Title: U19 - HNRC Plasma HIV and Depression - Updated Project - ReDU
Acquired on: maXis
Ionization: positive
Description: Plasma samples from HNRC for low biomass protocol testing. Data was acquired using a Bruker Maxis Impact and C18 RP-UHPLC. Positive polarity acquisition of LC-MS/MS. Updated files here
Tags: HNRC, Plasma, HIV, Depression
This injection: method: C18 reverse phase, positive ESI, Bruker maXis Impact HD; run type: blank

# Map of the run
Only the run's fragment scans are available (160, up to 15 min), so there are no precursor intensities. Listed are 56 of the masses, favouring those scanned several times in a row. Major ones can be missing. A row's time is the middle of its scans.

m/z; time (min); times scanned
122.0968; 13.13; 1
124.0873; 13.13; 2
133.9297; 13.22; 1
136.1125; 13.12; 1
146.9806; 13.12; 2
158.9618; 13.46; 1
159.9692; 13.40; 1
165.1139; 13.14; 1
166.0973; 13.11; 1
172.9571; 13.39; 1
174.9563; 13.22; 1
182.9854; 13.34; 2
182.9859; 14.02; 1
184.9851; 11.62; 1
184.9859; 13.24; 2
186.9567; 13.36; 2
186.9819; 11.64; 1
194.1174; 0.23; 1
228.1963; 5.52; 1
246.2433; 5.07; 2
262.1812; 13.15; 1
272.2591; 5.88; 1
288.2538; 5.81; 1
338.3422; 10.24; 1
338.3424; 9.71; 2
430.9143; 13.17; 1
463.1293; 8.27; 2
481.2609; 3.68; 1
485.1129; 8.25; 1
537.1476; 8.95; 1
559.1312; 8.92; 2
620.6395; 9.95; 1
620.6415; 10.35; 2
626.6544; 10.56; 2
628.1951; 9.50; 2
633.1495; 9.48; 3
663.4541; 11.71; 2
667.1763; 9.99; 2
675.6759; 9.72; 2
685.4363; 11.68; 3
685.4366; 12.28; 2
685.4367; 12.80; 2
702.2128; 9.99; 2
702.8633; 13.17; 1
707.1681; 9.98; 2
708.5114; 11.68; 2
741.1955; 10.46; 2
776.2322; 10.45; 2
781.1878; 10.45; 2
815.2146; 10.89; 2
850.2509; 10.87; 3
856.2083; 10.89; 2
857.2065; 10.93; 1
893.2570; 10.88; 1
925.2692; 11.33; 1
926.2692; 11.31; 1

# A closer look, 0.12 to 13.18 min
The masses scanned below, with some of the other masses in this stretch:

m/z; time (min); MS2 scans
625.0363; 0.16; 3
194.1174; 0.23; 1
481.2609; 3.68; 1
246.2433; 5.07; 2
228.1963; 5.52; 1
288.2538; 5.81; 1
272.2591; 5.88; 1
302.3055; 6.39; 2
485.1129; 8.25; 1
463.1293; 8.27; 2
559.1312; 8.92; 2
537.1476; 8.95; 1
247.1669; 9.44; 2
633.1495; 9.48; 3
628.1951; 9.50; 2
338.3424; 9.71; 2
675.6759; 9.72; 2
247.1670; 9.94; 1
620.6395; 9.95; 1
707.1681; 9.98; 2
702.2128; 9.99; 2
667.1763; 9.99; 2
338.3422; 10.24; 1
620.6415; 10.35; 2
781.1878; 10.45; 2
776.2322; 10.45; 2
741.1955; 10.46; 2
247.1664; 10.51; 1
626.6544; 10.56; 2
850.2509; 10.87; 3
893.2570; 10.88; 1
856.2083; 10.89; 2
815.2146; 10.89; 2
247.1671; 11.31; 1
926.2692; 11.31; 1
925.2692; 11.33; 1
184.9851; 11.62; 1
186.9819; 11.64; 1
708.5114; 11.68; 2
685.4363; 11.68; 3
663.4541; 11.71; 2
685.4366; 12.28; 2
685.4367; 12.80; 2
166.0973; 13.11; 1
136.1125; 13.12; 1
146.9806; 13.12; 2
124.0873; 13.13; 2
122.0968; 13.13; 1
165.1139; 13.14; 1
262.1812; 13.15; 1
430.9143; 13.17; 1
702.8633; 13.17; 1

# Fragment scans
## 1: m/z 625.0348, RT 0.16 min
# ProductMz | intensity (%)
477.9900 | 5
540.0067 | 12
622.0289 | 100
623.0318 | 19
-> Likely inorganic or metal-containing ion. This scan alone may not settle the call.

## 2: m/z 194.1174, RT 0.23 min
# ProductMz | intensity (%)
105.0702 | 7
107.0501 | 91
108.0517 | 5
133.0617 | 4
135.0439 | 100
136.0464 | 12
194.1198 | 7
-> Composition C11H16NO2+; not identified further.
Peak assignments:
  194.1198 C11H16NO2+ (precursor)
  135.0439 C8H7O2+
  107.0501 C7H7O+
  105.0702 C8H9+
Structure candidates, most likely first:
  (4-carboxyphenyl)methyl-trimethylazanium, C[N+](C)(C)Cc1ccc(C(=O)O)cc1 as [M]+: 0.14
  2-phenyl-2-(trimethylazaniumyl)acetate, C[N+](C)(C)C(C(=O)[O-])c1ccccc1 as [M+H]+: 0.03
  C[N+](C)(C)CC(=O)c1ccc(O)cc1 as [M]+ (in silico): 0.03
  something else: 0.80

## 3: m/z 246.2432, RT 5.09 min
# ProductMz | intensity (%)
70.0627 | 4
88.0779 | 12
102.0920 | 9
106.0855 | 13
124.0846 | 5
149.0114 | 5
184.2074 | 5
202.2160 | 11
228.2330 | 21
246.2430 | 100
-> Composition C14H32NO2+; not identified further. This scan alone may not settle the call.
Peak assignments:
  246.2430 C14H32NO2+ (precursor)
  228.2330 C14H30NO+
  202.2160 C12H28NO+
  106.0855 C4H12NO2+
  102.0920 C5H12NO+
Structure candidates, most likely first:
  2-[decyl(2-hydroxyethyl)amino]ethanol, CCCCCCCCCCN(CCO)CCO as [M+H]+: 0.39
  Myristic acid, CCCCCCCCCCCCCC(=O)O as [M+NH4]+: 0.11
  something else: 0.50

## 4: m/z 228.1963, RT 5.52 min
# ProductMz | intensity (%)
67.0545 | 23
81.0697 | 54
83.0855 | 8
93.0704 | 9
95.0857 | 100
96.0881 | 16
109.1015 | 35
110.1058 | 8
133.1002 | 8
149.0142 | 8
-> Composition C13H26NO2+; not identified further.
Peak assignments:
  133.1002 C10H13+
  109.1015 C8H13+
  95.0857 C7H11+
  93.0704 C7H9+
  83.0855 C6H11+
  81.0697 C6H9+
  67.0545 C5H7+

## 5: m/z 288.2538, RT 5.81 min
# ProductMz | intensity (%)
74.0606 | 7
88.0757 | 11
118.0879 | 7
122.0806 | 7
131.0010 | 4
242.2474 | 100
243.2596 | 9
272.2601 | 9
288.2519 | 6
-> [M+H]+ of C16H33NO3; a weak lead is CCCCCCCCCCCCCNC(CO)C(=O)O or something close to it.
Peak assignments:
  288.2519 C16H34NO3+ (precursor)
  242.2474 C15H32NO+
  122.0806 C4H12NO3+
  88.0757 C4H10NO+
  74.0606 C3H8NO+

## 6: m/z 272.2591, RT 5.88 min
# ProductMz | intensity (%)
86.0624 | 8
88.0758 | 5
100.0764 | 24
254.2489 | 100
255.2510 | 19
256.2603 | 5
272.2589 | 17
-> C16H34NO2+; most likely C16H33NO2 as [M+H]+. No structure assigned.
Peak assignments:
  272.2589 C16H34NO2+ (precursor)
  254.2489 C16H32NO+
  100.0764 C5H10NO+
  88.0758 C4H10NO+
Structure candidates for C16H33NO2 [M+H]+, most likely first:
  CCCCCCCCCCCCN1CCOC(O)C1 (in silico): 0.11
  something else: 0.89

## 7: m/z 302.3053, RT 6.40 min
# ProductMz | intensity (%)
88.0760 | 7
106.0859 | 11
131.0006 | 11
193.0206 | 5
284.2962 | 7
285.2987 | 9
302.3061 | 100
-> Composition C18H40NO2+; not identified further.
Peak assignments:
  302.3061 C18H40NO2+ (precursor)
  284.2962 C18H38NO+

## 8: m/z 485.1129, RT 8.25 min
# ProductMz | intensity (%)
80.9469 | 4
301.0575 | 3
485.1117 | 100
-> Composition C23H21F3N2NaO3S+; not identified further. This ion alone may not settle the call.

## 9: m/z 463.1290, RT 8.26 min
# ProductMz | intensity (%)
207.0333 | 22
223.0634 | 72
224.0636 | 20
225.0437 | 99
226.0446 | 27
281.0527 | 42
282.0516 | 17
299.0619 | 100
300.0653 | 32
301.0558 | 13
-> Formula: undetermined. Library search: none.

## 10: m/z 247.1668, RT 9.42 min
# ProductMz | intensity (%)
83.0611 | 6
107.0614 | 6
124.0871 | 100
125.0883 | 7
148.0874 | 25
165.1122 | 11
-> Best ion formula, uncertain: C12H19N6+.
Peak assignments:
  148.0874 C8H10N3+
  124.0871 C6H10N3+
  107.0614 C6H7N2+
  83.0611 C4H7N2+

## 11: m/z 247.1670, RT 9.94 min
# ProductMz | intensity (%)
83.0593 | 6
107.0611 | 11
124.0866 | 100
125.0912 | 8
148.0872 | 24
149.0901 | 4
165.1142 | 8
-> Best ion formula, uncertain: C12H19N6+.
Peak assignments:
  165.1142 C8H13N4+
  148.0872 C8H10N3+
  124.0866 C6H10N3+
  107.0611 C6H7N2+
  83.0593 C4H7N2+

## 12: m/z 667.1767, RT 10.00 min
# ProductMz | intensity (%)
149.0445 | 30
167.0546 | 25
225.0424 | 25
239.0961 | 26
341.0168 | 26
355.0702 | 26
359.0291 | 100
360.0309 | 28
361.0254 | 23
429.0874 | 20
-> Likely siloxane background ion.

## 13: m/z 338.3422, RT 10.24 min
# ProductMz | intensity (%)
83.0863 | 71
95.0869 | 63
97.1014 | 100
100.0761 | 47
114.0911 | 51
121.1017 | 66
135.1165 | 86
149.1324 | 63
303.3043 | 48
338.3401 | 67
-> C22H44NO+; most likely C22H43NO as [M+H]+. No structure assigned. Likely class: Fatty Acyls.
Peak assignments:
  338.3401 C22H44NO+ (precursor)
  303.3043 C22H39+
  149.1324 C11H17+
  135.1165 C10H15+
  121.1017 C9H13+
  114.0911 C6H12NO+
  100.0761 C5H10NO+
  97.1014 C7H13+
  83.0863 C6H11+

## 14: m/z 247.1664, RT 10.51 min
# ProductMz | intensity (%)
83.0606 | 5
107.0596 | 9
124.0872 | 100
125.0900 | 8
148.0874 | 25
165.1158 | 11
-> Best ion formula, uncertain: C12H19N6+.
Peak assignments:
  148.0874 C8H10N3+
  124.0872 C6H10N3+
  107.0596 C6H7N2+
  83.0606 C4H7N2+

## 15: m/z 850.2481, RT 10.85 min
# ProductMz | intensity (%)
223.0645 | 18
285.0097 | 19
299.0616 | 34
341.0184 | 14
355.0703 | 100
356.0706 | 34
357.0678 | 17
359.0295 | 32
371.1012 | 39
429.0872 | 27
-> Likely siloxane background ion.

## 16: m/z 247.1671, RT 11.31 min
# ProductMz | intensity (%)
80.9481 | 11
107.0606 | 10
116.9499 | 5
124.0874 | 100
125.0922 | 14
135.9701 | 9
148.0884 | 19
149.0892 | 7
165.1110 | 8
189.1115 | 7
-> Best ion formula, uncertain: C12H19N6+. This ion alone may not settle the call.
Peak assignments:
  124.0874 C6H10N3+
  107.0606 C6H7N2+

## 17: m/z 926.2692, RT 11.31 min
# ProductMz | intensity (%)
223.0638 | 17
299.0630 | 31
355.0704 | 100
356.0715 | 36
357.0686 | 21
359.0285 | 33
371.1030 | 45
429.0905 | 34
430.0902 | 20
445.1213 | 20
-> Likely siloxane background ion.

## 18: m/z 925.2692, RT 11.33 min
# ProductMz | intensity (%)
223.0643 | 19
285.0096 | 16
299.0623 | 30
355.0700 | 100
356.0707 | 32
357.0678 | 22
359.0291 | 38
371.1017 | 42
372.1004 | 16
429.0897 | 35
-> Likely siloxane background ion.

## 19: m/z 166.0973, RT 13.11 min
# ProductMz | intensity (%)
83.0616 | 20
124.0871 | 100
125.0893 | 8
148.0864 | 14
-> C8H12N3O+; most likely C8H11N3O as [M+H]+. No structure assigned.
Peak assignments:
  148.0864 C8H10N3+
  124.0871 C6H10N3+

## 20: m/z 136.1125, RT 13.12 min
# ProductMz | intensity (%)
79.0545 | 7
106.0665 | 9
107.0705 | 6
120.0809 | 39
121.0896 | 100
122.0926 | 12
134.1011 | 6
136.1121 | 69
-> Composition C9H14N+; not identified further. Likely class: Pyridines and derivatives.
Peak assignments:
  136.1121 C9H14N+ (precursor)
  121.0896 C8H11N+•
  120.0809 C8H10N+
  79.0545 C6H7+

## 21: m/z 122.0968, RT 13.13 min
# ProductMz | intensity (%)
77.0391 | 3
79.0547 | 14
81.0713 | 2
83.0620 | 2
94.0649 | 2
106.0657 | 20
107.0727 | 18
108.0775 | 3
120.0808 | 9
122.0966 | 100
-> C8H12N+; most likely C8H11N as [M+H]+. No structure assigned.
Peak assignments:
  122.0966 C8H12N+ (precursor)
  107.0727 C7H9N+•
  106.0657 C7H8N+
  94.0649 C6H8N+
  79.0547 C6H7+
  77.0391 C6H5+
Structure candidates for C8H11N [M+H]+, most likely first:
  2,4,6-Trimethylpyridine, Cc1cc(C)nc(C)c1: 0.21
  3,5-Xylidine, Cc1cc(C)cc(N)c1: 0.04
  2,3-Xylidine, Cc1cccc(N)c1C: 0.03
  2,4-Dimethylaniline, Cc1ccc(N)c(C)c1: 0.03
  something else: 0.69

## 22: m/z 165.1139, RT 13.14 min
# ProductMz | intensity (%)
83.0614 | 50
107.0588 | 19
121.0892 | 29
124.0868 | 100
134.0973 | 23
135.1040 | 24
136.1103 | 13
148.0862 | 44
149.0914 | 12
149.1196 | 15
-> Composition C8H13N4+; not identified further.
Peak assignments:
  148.0862 C8H10N3+
  124.0868 C6H10N3+
  83.0614 C4H7N2+

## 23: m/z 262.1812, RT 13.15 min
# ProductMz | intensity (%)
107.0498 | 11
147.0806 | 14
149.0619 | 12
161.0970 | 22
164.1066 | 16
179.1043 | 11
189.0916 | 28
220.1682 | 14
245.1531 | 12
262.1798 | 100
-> Composition C16H24NO2+; not identified further.
Peak assignments:
  262.1798 C16H24NO2+ (precursor)
  245.1531 C16H21O2+
  220.1682 C14H22NO+
  189.0916 C12H13O2+
  164.1066 C10H14NO+
  161.0970 C11H13O+
  147.0806 C10H11O+
  107.0498 C7H7O+

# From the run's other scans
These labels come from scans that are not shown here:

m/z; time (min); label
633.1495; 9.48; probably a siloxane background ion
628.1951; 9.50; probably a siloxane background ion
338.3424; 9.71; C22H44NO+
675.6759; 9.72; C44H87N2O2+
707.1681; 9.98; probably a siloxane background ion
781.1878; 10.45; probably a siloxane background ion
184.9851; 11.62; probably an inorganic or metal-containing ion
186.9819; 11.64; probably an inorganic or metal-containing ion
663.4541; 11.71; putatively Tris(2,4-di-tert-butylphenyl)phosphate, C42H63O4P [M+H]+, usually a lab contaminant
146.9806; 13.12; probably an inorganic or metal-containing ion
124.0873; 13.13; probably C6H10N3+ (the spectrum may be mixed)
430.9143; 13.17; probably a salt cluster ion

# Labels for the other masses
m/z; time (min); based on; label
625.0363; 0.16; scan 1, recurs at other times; probably an inorganic or metal-containing ion (perhaps background, or a peak's tail)
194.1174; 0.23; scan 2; C11H16NO2+
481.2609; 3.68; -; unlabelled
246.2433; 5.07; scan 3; probably C14H32NO2+
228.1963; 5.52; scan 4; C13H26NO2+
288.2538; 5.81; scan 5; tentatively CCCCCCCCCCCCCNC(CO)C(=O)O or an isomer, C16H33NO3 [M+H]+
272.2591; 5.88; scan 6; probably C16H33NO2 [M+H]+
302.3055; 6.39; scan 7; C18H40NO2+
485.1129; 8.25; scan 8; probably C23H21F3N2NaO3S+
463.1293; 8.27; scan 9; unlabelled
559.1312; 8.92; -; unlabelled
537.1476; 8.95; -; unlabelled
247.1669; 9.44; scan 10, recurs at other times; tentatively C12H19N6+ (perhaps background, or a peak's tail)
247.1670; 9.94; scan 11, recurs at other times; tentatively C12H19N6+ (perhaps background, or a peak's tail)
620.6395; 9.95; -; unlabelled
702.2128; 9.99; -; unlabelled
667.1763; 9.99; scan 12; probably a siloxane background ion
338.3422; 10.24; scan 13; probably C22H43NO [M+H]+
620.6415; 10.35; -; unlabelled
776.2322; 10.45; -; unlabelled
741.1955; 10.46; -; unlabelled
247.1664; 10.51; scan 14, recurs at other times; tentatively C12H19N6+ (perhaps background, or a peak's tail)
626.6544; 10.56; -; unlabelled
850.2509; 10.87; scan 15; probably a siloxane background ion
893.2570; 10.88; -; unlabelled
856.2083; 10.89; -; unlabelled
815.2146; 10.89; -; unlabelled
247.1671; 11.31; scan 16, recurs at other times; tentatively C12H19N6+ (perhaps background, or a peak's tail)
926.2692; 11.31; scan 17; probably a siloxane background ion
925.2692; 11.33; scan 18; probably a siloxane background ion
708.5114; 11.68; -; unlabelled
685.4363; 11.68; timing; probably [M+Na]+ of the molecule that gives 663.4541 (putatively Tris(2,4-di-tert-butylphenyl)phosphate), usually a lab contaminant
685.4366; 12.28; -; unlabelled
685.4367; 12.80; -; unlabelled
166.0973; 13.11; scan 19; probably C8H11N3O [M+H]+
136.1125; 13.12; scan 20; C9H14N+
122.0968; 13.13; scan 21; probably C8H11N [M+H]+
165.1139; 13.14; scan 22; C8H13N4+
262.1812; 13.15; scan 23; C16H24NO2+
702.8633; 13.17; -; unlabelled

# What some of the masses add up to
- At 11.71 min, 2 masses probably come from one molecule, putatively Tris(2,4-di-tert-butylphenyl)phosphate (C42H63O4P), usually a lab contaminant: 663.4541 [M+H]+ and 685.4363 [M+Na]+.